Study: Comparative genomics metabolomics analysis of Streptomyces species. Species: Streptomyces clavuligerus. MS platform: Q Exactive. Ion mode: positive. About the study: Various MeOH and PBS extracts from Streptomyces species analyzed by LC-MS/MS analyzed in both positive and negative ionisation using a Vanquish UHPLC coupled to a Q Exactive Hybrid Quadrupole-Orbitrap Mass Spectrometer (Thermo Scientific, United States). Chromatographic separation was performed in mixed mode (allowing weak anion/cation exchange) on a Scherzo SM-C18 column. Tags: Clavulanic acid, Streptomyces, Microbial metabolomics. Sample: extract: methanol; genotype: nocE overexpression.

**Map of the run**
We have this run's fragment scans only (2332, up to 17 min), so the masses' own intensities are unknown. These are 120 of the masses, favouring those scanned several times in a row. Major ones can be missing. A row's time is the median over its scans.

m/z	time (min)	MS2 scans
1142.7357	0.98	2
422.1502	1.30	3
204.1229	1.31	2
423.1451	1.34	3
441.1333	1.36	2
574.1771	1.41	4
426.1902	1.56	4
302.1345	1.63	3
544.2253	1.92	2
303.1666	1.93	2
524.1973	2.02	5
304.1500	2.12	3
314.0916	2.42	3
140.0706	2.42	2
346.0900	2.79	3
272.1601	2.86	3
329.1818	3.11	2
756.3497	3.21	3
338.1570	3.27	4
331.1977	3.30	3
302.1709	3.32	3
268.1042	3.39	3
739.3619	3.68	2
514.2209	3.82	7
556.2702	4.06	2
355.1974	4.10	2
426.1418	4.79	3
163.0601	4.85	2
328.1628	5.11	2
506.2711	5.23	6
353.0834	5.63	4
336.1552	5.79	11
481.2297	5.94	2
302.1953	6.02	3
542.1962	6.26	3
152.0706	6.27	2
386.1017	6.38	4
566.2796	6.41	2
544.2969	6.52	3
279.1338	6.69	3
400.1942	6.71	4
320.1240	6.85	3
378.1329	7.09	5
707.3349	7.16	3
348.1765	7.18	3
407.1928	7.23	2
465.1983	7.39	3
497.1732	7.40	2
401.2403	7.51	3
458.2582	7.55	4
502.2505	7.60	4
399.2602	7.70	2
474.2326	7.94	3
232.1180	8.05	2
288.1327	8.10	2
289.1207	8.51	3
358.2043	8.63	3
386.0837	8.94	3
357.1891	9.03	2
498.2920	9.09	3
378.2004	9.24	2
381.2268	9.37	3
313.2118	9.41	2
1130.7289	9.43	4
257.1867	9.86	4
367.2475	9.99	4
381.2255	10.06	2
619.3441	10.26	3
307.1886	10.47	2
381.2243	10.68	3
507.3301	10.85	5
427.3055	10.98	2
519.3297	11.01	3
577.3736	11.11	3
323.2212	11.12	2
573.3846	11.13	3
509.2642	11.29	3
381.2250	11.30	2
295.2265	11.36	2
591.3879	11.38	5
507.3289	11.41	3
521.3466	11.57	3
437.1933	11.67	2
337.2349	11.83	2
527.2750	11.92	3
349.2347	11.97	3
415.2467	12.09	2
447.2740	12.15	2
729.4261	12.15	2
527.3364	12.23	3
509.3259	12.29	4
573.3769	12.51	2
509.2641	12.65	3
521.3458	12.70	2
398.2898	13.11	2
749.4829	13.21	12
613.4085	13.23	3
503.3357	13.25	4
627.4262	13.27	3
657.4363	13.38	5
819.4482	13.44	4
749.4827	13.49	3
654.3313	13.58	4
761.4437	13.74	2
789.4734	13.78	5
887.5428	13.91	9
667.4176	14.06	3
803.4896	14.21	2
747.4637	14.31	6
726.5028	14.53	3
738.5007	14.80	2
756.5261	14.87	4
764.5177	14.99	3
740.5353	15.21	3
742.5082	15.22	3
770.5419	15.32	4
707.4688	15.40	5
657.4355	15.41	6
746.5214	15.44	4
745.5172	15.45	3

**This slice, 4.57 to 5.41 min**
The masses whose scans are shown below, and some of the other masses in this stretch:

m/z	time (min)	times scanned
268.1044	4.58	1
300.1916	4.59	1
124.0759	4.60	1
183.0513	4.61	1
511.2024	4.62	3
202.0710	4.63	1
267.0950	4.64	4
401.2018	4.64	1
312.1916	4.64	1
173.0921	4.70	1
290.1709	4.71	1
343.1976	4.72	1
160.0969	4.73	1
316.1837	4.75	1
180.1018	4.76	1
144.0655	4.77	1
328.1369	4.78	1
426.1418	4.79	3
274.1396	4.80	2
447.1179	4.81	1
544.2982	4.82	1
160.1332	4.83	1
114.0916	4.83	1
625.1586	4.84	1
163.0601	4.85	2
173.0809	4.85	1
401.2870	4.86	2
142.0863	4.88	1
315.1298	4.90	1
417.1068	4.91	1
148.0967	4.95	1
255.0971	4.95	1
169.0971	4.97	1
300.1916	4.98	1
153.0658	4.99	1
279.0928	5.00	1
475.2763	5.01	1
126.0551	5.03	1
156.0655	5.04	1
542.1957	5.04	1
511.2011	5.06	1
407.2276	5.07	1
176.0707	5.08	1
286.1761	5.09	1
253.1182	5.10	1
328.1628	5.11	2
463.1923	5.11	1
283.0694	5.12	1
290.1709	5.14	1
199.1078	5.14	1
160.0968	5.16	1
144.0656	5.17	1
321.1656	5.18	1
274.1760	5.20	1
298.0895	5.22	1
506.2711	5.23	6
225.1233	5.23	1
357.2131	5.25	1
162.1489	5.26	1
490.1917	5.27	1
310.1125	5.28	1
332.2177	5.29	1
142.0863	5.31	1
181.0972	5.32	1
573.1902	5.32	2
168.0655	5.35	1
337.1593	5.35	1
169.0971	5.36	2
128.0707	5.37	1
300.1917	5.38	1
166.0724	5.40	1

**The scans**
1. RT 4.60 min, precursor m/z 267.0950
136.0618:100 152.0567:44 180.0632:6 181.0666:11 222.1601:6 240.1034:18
Likely formula C10H16N2O5 ([M+Na]+, ion C10H16N2NaO5+). Likely class: Carboxylic acids and derivatives. Another ion of the same compound would help confirm this.
Peaks:
m/z 180.0632 C7H11NNaO3+ (C3H5NO2 lost)

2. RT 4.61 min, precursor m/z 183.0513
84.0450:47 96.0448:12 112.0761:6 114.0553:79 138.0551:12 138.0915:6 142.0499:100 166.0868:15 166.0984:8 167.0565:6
Composition C6H7N4O3+; not identified further. A better scan would help confirm this.

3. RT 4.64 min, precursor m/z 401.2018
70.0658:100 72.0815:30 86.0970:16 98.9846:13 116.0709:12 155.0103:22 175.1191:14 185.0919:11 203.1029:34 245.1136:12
Likely formula C17H28N4O7 ([M+H]+, ion C17H29N4O7+). A better scan would help confirm this.
Candidates for C17H28N4O7 [M+H]+, with the chance of each:
CC(C)C(N)C(=O)NCC(=O)N1CCCC1C(=O)NC(CCC(=O)O)C(=O)O (in silico): 12%
none of these: 88%
Peaks:
m/z 70.0658 C4H8N+
m/z 72.0815 C4H10N+
m/z 86.0970 C5H12N+
m/z 116.0709 C5H10NO2+
m/z 175.1191 C6H15N4O2+
m/z 185.0919 C8H13N2O3+
m/z 203.1029 C8H15N2O4+ (C9H14N2O3 lost)
m/z 245.1136 C10H17N2O5+ (C7H12N2O2 lost)

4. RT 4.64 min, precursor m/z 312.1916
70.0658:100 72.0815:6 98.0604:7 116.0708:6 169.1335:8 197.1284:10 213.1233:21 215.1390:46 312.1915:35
Likely formula C15H25N3O4 ([M+H]+, ion C15H26N3O4+). Likely class: Polypeptides.
Candidates for C15H25N3O4 [M+H]+, with the chance of each:
Pro-Pro-Val, CC(C)C(NC(=O)C1CCCN1C(=O)C1CCCN1)C(=O)O: 39%
Val-pro-pro, CC(C)C(N)C(=O)N1CCCC1C(=O)N1CCCC1C(=O)O: 11%
Pro-Val-Pro, CC(C)C(NC(=O)C1CCCN1)C(=O)N1CCCC1C(=O)O: 7%
none of these: 43%
Peaks:
m/z 70.0658 C4H8N+
m/z 72.0815 C4H10N+
m/z 98.0604 C5H8NO+
m/z 116.0708 C5H10NO2+ (C10H16N2O2 lost)
m/z 169.1335 C9H17N2O+ (C6H9NO3 lost)
m/z 197.1284 C10H17N2O2+ (C5H9NO2 lost)
m/z 213.1233 C10H17N2O3+ (C5H9NO lost)
m/z 215.1390 C10H19N2O3+ (C5H7NO lost)
m/z 312.1915 precursor

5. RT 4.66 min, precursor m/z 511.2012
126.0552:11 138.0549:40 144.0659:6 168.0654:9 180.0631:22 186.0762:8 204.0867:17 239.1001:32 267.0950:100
By mass alone: 168.0654 C8H10NO3+, 144.0659 C6H10NO3+, 138.0549 C7H8NO2+, 126.0552 C6H8NO2+.

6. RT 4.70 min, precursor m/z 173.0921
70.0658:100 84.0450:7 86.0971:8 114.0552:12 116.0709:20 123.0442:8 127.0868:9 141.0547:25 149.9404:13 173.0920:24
Likely formula C7H12N2O3 ([M+H]+, ion C7H13N2O3+). Likely class: Carboxylic acids and derivatives.
Peaks:
m/z 70.0658 C4H8N+ (C3H5NO3 lost)
m/z 84.0450 C4H6NO+ (C3H7NO2 lost)
m/z 86.0971 C5H12N+ (C2HNO3 lost)
m/z 114.0552 C5H8NO2+ (C2H5NO lost)
m/z 116.0709 C5H10NO2+ (C2H3NO lost)
m/z 127.0868 C6H11N2O+ (CH2O2 lost)
m/z 173.0920 precursor

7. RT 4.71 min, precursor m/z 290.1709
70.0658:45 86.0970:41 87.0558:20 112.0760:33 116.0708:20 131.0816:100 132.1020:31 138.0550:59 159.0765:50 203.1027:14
Tentative composition C12H24N3O5+.
Peaks:
m/z 70.0658 C4H8N+
m/z 86.0970 C5H12N+
m/z 87.0558 C3H7N2O+
m/z 112.0760 C6H10NO+ (C6H14N2O4 lost)
m/z 116.0708 C5H10NO2+ (C7H14N2O3 lost)
m/z 131.0816 C5H11N2O2+ (C7H13NO3 lost)
m/z 132.1020 C6H14NO2+ (C6H10N2O3 lost)
m/z 138.0550 C7H8NO2+
m/z 159.0765 C6H11N2O3+ (C6H13NO2 lost)
m/z 203.1027 C8H15N2O4+ (C4H9NO lost)

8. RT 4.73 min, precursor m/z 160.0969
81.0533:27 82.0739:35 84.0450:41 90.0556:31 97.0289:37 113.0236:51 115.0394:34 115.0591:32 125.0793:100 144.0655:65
Likely formula C7H13NO3 ([M+H]+, ion C7H14NO3+). Some main peaks are unassigned, so the spectrum may be mixed.

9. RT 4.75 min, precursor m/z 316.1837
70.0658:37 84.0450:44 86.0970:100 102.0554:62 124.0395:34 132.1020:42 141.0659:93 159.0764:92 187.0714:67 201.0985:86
By mass alone: 132.1020 C6H14NO2+, 102.0554 C4H8NO2+, 86.0970 C5H12N+. Often a marker: 86.0970 (leucine or isoleucine immonium); isomers are possible.

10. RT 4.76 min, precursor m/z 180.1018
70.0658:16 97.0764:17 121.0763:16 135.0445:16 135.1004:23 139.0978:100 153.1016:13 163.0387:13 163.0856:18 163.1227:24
Tentative composition C10H14NO2+. Some main peaks are unassigned, so the spectrum may be mixed.

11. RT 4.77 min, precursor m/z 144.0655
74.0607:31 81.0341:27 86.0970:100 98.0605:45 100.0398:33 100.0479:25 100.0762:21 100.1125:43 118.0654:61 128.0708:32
Composition C6H10NO3+; not identified further.

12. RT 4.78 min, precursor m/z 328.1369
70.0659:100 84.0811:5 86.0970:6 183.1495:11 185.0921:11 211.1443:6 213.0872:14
By mass alone: 86.0970 C5H12N+, 84.0811 C5H10N+.

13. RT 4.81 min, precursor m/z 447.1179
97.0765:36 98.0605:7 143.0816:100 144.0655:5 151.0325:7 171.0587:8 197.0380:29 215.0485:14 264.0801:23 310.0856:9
[M+H]+ of C16H22N4O9S; best candidate, uncertain: Cephamycin C, COC1(NC(=O)CCCC(N)C(=O)O)C(=O)N2C(C(=O)O)=C(COC(N)=O)CSC21.
Candidates for C16H22N4O9S [M+H]+, with the chance of each:
Cephamycin C, COC1(NC(=O)CCCC(N)C(=O)O)C(=O)N2C(C(=O)O)=C(COC(N)=O)CSC21: 69%
none of these: 31%
Peaks:
m/z 97.0765 C5H9N2+
m/z 98.0605 C5H8NO+
m/z 143.0816 C6H11N2O2+
m/z 144.0655 C6H10NO3+
m/z 151.0325 C7H7N2S+
m/z 171.0587 C7H11N2OS+
m/z 264.0801 C12H14N3O2S+ (C4H9NO7 lost)
m/z 310.0856 C13H16N3O4S+ (C3H7NO5 lost)

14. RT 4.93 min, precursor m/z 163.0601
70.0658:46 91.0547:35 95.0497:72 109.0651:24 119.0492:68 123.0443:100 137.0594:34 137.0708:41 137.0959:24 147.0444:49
By mass alone: 109.0651 C7H9O+, 95.0497 C6H7O+.

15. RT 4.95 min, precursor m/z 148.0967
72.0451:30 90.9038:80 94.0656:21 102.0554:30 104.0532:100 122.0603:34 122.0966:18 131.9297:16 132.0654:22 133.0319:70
Composition C6H14NO3+; not identified further. Some main peaks are unassigned, so the spectrum may be mixed.

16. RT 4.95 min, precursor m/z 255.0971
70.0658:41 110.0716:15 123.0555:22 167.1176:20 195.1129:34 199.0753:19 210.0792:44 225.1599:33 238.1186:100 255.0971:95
Precursor loses C5H8O4 to 123.0555. By mass alone: 167.1176 C9H15N2O+, 123.0555 C6H7N2O+, 110.0716 C5H8N3+. Often a marker: 110.0716 (histidine immonium); isomers are possible.

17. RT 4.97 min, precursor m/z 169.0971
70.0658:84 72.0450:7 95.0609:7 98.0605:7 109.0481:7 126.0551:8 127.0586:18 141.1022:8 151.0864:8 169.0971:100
[M+H]+ of C8H12N2O2; best candidate, uncertain: Cyclo(-Ala-Pro), CC1N=C(O)C2CCCN2C1=O. Likely class: Carboxylic acids and derivatives.
Candidates for C8H12N2O2 [M+H]+, with the chance of each:
Cyclo(-Ala-Pro), CC1N=C(O)C2CCCN2C1=O: 62%
none of these: 38%
Peaks:
m/z 70.0658 C4H8N+ (C4H5NO2 lost)
m/z 72.0450 C3H6NO+ (C5H7NO lost)
m/z 95.0609 C5H7N2+ (C3H6O2 lost)
m/z 98.0605 C5H8NO+ (C3H5NO lost)
m/z 126.0551 C6H8NO2+ (C2H5N lost)
m/z 141.1022 C7H13N2O+ (CO lost)
m/z 151.0864 C8H11N2O+ (H2O lost)
m/z 169.0971 precursor

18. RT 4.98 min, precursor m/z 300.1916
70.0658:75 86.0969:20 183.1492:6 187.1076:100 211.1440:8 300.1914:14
Likely formula C14H25N3O4 ([M+H]+, ion C14H26N3O4+). Likely class: Carboxylic acids and derivatives.
Candidates for C14H25N3O4 [M+H]+, with the chance of each:
Ile-Pro-Ala, CCC(C)C(N)C(=O)N1CCCC1C(=O)NC(C)C(=O)O: 16%
Leu-Pro-Ala, CC(C)CC(N)C(=O)N1CCCC1C(=O)NC(C)C(=O)O: 11%
none of these: 73%
Peaks:
m/z 70.0658 C4H8N+
m/z 86.0969 C5H12N+
m/z 183.1492 C10H19N2O+ (C4H7NO3 lost)
m/z 187.1076 C8H15N2O3+ (C6H11NO lost)
m/z 211.1440 C11H19N2O2+ (C3H7NO2 lost)
m/z 300.1914 precursor

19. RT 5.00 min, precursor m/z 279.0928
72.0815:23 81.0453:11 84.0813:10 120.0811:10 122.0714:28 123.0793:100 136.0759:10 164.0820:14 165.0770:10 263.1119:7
By mass alone: 136.0759 C8H10NO+, 122.0714 C6H8N3+, 120.0811 C8H10N+, 84.0813 C5H10N+, 81.0453 C4H5N2+.

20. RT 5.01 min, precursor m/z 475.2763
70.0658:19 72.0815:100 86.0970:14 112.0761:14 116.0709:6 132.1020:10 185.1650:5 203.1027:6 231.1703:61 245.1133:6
Tentative composition C21H39N4O8+.
Peaks:
m/z 70.0658 C4H8N+
m/z 72.0815 C4H10N+
m/z 86.0970 C5H12N+
m/z 112.0761 C6H10NO+
m/z 116.0709 C5H10NO2+
m/z 132.1020 C6H14NO2+
m/z 185.1650 C10H21N2O+
m/z 203.1027 C8H15N2O4+
m/z 231.1703 C11H23N2O3+
m/z 245.1133 C10H17N2O5+

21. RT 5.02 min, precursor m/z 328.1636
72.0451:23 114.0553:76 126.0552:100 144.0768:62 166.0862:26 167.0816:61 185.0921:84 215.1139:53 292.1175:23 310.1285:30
By mass alone: 167.0816 C8H11N2O2+, 144.0768 C5H10N3O2+, 126.0552 C6H8NO2+, 114.0553 C5H8NO2+.

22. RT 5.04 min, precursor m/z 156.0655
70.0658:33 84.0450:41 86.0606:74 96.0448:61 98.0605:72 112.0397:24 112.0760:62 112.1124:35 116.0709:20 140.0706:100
Composition C7H10NO3+; not identified further.
Peaks:
m/z 70.0658 C4H8N+ (C3H2O3 lost)
m/z 84.0450 C4H6NO+ (C3H4O2 lost)
m/z 86.0606 C4H8NO+ (C3H2O2 lost)
m/z 96.0448 C5H6NO+ (C2H4O2 lost)
m/z 98.0605 C5H8NO+ (C2H2O2 lost)
m/z 112.0397 C5H6NO2+ (C2H4O lost)
m/z 112.0760 C6H10NO+ (CO2 lost)

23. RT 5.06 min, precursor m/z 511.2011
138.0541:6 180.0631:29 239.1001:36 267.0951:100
Tentative composition C20H32N4NaO10+.
Peaks:
m/z 180.0631 C7H11NNaO3+
m/z 239.1001 C9H16N2NaO4+
m/z 267.0951 C10H16N2NaO5+

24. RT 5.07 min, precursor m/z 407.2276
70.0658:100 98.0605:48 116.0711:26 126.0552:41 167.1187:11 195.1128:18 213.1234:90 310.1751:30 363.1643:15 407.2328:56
By mass alone: 126.0552 C6H8NO2+, 116.0711 C5H10NO2+, 98.0605 C5H8NO+.

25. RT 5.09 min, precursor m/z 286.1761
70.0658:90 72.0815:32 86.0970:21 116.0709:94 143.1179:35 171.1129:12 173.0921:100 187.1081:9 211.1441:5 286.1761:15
[M+H]+ of C13H23N3O4; a weak lead is Ile-Pro-Gly, CCC(C)C(N)C(=O)N1CCCC1C(=O)NCC(=O)O or something close to it. Likely class: Carboxylic acids and derivatives.
Peaks:
m/z 70.0658 C4H8N+
m/z 72.0815 C4H10N+
m/z 86.0970 C5H12N+
m/z 116.0709 C5H10NO2+ (C8H14N2O2 lost)
m/z 143.1179 C7H15N2O+ (C6H9NO3 lost)
m/z 171.1129 C8H15N2O2+ (C5H9NO2 lost)
m/z 173.0921 C7H13N2O3+ (C6H11NO lost)
m/z 187.1081 C8H15N2O3+ (C5H9NO lost)
m/z 211.1441 C11H19N2O2+ (C2H5NO2 lost)
m/z 286.1761 precursor

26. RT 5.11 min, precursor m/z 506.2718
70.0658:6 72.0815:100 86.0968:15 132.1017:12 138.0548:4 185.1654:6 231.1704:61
Tentative composition C22H40N3O10+.
Peaks:
m/z 70.0658 C4H8N+
m/z 72.0815 C4H10N+
m/z 86.0968 C5H12N+
m/z 132.1017 C6H14NO2+
m/z 138.0548 C7H8NO2+
m/z 185.1654 C10H21N2O+
m/z 231.1704 C11H23N2O3+

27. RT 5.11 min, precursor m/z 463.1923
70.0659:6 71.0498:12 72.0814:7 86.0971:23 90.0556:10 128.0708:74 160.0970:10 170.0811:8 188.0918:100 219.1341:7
Tentative formulas, best first: C19H31N2O11+ 0.57. The first would be C19H30N2O11 as [M+H]+. If C19H31N2O11+: assigned product ions: 219.1341 C9H19N2O4+, 188.0918 C8H14NO4+, 170.0811 C8H12NO3+, 160.0970 C7H14NO3+, 128.0708 C6H10NO2+, 90.0556 C3H8NO2+, 86.0971 C5H12N+, 72.0814 C4H10N+, 71.0498 C4H7O+, 70.0659 C4H8N+.

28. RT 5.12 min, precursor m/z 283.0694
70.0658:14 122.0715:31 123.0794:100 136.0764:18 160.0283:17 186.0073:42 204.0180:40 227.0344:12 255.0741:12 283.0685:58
Tentative composition C10H16KN2O5+. Another ion of the same compound would help confirm this.
Peaks:
m/z 70.0658 C4H8N+
m/z 136.0764 C8H10NO+ (C2H6KNO4 lost)
m/z 160.0283 C8H9KO+•
m/z 186.0073 C9H7KO2+•
m/z 204.0180 C9H9KO3+•
m/z 255.0741 C9H16KN2O4+ (CO lost)
m/z 283.0685 precursor

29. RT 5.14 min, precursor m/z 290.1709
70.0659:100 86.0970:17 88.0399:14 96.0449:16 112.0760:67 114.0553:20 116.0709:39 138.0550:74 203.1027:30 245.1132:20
Tentative composition C12H24N3O5+.
Peaks:
m/z 70.0659 C4H8N+
m/z 86.0970 C5H12N+
m/z 88.0399 C3H6NO2+
m/z 96.0449 C5H6NO+ (C7H18N2O4 lost)
m/z 112.0760 C6H10NO+ (C6H14N2O4 lost)
m/z 114.0553 C5H8NO2+ (C7H16N2O3 lost)
m/z 116.0709 C5H10NO2+ (C7H14N2O3 lost)
m/z 138.0550 C7H8NO2+
m/z 203.1027 C8H15N2O4+ (C4H9NO lost)
m/z 245.1132 C10H17N2O5+ (C2H7N lost)

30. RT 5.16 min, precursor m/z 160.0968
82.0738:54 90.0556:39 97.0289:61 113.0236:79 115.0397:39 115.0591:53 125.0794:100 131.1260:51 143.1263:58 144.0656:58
Likely formula C7H13NO3 ([M+H]+, ion C7H14NO3+). Some main peaks are unassigned, so the spectrum may be mixed.

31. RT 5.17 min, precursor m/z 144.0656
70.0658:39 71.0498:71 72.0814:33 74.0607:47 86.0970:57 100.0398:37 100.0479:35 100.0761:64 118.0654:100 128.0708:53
Composition C6H10NO3+; not identified further.
Peaks:
m/z 70.0658 C4H8N+ (C2H2O3 lost)
m/z 71.0498 C4H7O+ (C2H3NO2 lost)
m/z 72.0814 C4H10N+ (C2O3 lost)
m/z 74.0607 C3H8NO+ (C3H2O2 lost)
m/z 100.0398 C4H6NO2+ (C2H4O lost)
m/z 100.0761 C5H10NO+ (CO2 lost)

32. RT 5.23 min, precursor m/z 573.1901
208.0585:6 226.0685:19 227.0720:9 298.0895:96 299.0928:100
Likely formula C11H17NO7 ([2M+Na]+, ion C22H34N2NaO14+). Another ion of the same compound would help confirm this.
Peaks:
m/z 208.0585 C8H11NNaO4+
m/z 226.0685 C8H13NNaO5+
m/z 298.0895 C11H17NNaO7+

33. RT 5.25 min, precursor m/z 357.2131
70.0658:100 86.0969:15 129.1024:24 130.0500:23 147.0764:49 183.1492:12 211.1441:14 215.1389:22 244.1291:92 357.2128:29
Likely formula C16H28N4O5 ([M+H]+, ion C16H29N4O5+).
Candidates for C16H28N4O5 [M+H]+, with the chance of each:
Leu-Pro-Gln, CC(C)CC(N)C(=O)N1CCCC1C(=O)NC(CCC(N)=O)C(=O)O: 24%
Ile-Pro-Gln, CCC(C)C(N)C(=O)N1CCCC1C(=O)NC(CCC(N)=O)C(=O)O: 15%
none of these: 61%
Peaks:
m/z 70.0658 C4H8N+
m/z 86.0969 C5H12N+
m/z 129.1024 C6H13N2O+
m/z 130.0500 C5H8NO3+
m/z 147.0764 C5H11N2O3+
m/z 183.1492 C10H19N2O+ (C6H10N2O4 lost)
m/z 211.1441 C11H19N2O2+ (C5H10N2O3 lost)
m/z 215.1389 C10H19N2O3+ (C6H10N2O2 lost)
m/z 244.1291 C10H18N3O4+ (C6H11NO lost)
m/z 357.2128 precursor

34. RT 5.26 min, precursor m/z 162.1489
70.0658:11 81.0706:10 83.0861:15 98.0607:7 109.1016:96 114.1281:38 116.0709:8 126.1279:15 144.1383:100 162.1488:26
Likely formula C8H19NO2 ([M+H]+, ion C8H20NO2+).
Peaks:
m/z 70.0658 C4H8N+
m/z 81.0706 C6H9+
m/z 83.0861 C6H11+
m/z 109.1016 C8H13+ (2 H2O + NH3 lost)
m/z 114.1281 C7H16N+ (CH4O2 lost)
m/z 126.1279 C8H16N+ (2 H2O lost)
m/z 144.1383 C8H18NO+ (H2O lost)
m/z 162.1488 precursor

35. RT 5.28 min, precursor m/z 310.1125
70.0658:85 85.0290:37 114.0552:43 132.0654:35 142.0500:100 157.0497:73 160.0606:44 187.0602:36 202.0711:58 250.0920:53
Likely formula C11H19NO9 ([M+H]+, ion C11H20NO9+).
Peaks:
m/z 70.0658 C4H8N+
m/z 85.0290 C4H5O2+
m/z 114.0552 C5H8NO2+ (C6H12O7 lost)
m/z 132.0654 C5H10NO3+ (C6H10O6 lost)
m/z 142.0500 C6H8NO3+ (C5H12O6 lost)
m/z 157.0497 C7H9O4+ (C4H11NO5 lost)
m/z 160.0606 C6H10NO4+ (C5H10O5 lost)
m/z 187.0602 C8H11O5+ (C3H9NO4 lost)
m/z 202.0711 C8H12NO5+ (C3H8O4 lost)
m/z 250.0920 C9H16NO7+ (C2H4O2 lost)

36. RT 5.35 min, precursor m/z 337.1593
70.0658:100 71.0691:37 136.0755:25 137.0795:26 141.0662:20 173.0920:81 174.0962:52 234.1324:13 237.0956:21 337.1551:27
By mass alone: 173.0920 C7H13N2O3+, 141.0662 C6H9N2O2+, 136.0755 C8H10NO+. Often a marker: 136.0755 (tyrosine immonium); isomers are possible.

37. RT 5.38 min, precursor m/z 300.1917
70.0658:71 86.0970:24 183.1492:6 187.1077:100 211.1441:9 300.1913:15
Likely formula C14H25N3O4 ([M+H]+, ion C14H26N3O4+). Likely class: Carboxylic acids and derivatives.
Candidates for C14H25N3O4 [M+H]+, with the chance of each:
Ile-Pro-Ala, CCC(C)C(N)C(=O)N1CCCC1C(=O)NC(C)C(=O)O: 16%
Leu-Pro-Ala, CC(C)CC(N)C(=O)N1CCCC1C(=O)NC(C)C(=O)O: 11%
none of these: 73%
Peaks:
m/z 70.0658 C4H8N+
m/z 86.0970 C5H12N+
m/z 183.1492 C10H19N2O+ (C4H7NO3 lost)
m/z 187.1077 C8H15N2O3+ (C6H11NO lost)
m/z 211.1441 C11H19N2O2+ (C3H7NO2 lost)
m/z 300.1913 precursor

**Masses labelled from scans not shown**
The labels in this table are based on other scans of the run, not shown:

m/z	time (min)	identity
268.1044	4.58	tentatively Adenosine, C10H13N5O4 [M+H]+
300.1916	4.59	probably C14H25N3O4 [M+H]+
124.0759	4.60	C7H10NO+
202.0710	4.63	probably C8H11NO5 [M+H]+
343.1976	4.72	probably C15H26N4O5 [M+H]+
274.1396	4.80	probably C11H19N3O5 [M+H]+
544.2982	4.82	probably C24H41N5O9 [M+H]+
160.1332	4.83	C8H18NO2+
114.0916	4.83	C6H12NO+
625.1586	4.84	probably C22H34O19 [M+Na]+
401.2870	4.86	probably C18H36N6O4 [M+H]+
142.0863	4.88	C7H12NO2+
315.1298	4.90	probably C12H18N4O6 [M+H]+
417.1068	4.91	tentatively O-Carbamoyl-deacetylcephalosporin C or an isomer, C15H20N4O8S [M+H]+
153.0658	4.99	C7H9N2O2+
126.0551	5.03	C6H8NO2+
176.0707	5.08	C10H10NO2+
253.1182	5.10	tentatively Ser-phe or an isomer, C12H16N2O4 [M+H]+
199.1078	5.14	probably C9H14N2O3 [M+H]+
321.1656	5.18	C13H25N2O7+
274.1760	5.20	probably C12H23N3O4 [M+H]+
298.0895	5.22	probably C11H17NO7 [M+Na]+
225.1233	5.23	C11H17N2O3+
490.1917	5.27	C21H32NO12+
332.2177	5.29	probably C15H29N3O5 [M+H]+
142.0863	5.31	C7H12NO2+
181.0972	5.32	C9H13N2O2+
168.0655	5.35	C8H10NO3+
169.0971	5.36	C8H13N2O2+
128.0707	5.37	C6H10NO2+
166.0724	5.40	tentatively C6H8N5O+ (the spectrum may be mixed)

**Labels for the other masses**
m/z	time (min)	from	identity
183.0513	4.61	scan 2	probably C6H7N4O3+
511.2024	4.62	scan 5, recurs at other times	unlabelled (perhaps background, or a peak's tail)
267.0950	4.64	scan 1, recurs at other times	probably C10H16N2O5 [M+Na]+ (perhaps background, or a peak's tail)
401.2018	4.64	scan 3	probably C17H28N4O7 [M+H]+
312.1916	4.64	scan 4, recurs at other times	probably C15H25N3O4 [M+H]+ (perhaps background, or a peak's tail)
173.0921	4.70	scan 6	probably C7H12N2O3 [M+H]+
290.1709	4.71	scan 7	tentatively C12H24N3O5+
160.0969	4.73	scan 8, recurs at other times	probably C7H13NO3 [M+H]+ (the spectrum may be mixed) (perhaps background, or a peak's tail)
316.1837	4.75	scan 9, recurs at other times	unlabelled (perhaps background, or a peak's tail)
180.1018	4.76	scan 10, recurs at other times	tentatively C10H14NO2+ (the spectrum may be mixed) (perhaps background, or a peak's tail)
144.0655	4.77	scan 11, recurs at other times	probably C6H10NO3+ (perhaps background, or a peak's tail)
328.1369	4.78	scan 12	unlabelled
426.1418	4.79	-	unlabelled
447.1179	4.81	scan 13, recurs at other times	tentatively Cephamycin C, C16H22N4O9S [M+H]+ (perhaps background, or a peak's tail)
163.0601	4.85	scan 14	unlabelled
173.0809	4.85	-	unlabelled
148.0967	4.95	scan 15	probably C6H14NO3+ (the spectrum may be mixed)
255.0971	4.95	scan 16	unlabelled
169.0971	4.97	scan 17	tentatively Cyclo(-Ala-Pro), C8H12N2O2 [M+H]+
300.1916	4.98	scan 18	probably C14H25N3O4 [M+H]+
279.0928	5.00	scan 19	unlabelled
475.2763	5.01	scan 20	tentatively C21H39N4O8+
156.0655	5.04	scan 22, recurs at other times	C7H10NO3+ (perhaps background, or a peak's tail)
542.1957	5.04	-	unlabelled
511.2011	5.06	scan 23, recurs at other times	tentatively C20H32N4NaO10+ (perhaps background, or a peak's tail)
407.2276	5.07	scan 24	unlabelled
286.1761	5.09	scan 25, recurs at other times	tentatively Ile-Pro-Gly or an isomer, C13H23N3O4 [M+H]+ (perhaps background, or a peak's tail)
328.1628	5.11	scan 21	unlabelled
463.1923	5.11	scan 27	unlabelled
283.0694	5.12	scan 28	tentatively C10H16KN2O5+
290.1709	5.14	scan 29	tentatively C12H24N3O5+
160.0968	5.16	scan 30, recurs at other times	probably C7H13NO3 [M+H]+ (the spectrum may be mixed) (perhaps background, or a peak's tail)
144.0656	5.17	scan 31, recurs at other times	C6H10NO3+ (perhaps background, or a peak's tail)
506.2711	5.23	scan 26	tentatively C22H40N3O10+
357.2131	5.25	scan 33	probably C16H28N4O5 [M+H]+
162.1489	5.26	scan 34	probably C8H19NO2 [M+H]+
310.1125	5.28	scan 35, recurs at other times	probably C11H19NO9 [M+H]+ (perhaps background, or a peak's tail)
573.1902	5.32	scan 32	probably C11H17NO7 [2M+Na]+
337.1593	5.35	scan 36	unlabelled
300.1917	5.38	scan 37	probably C14H25N3O4 [M+H]+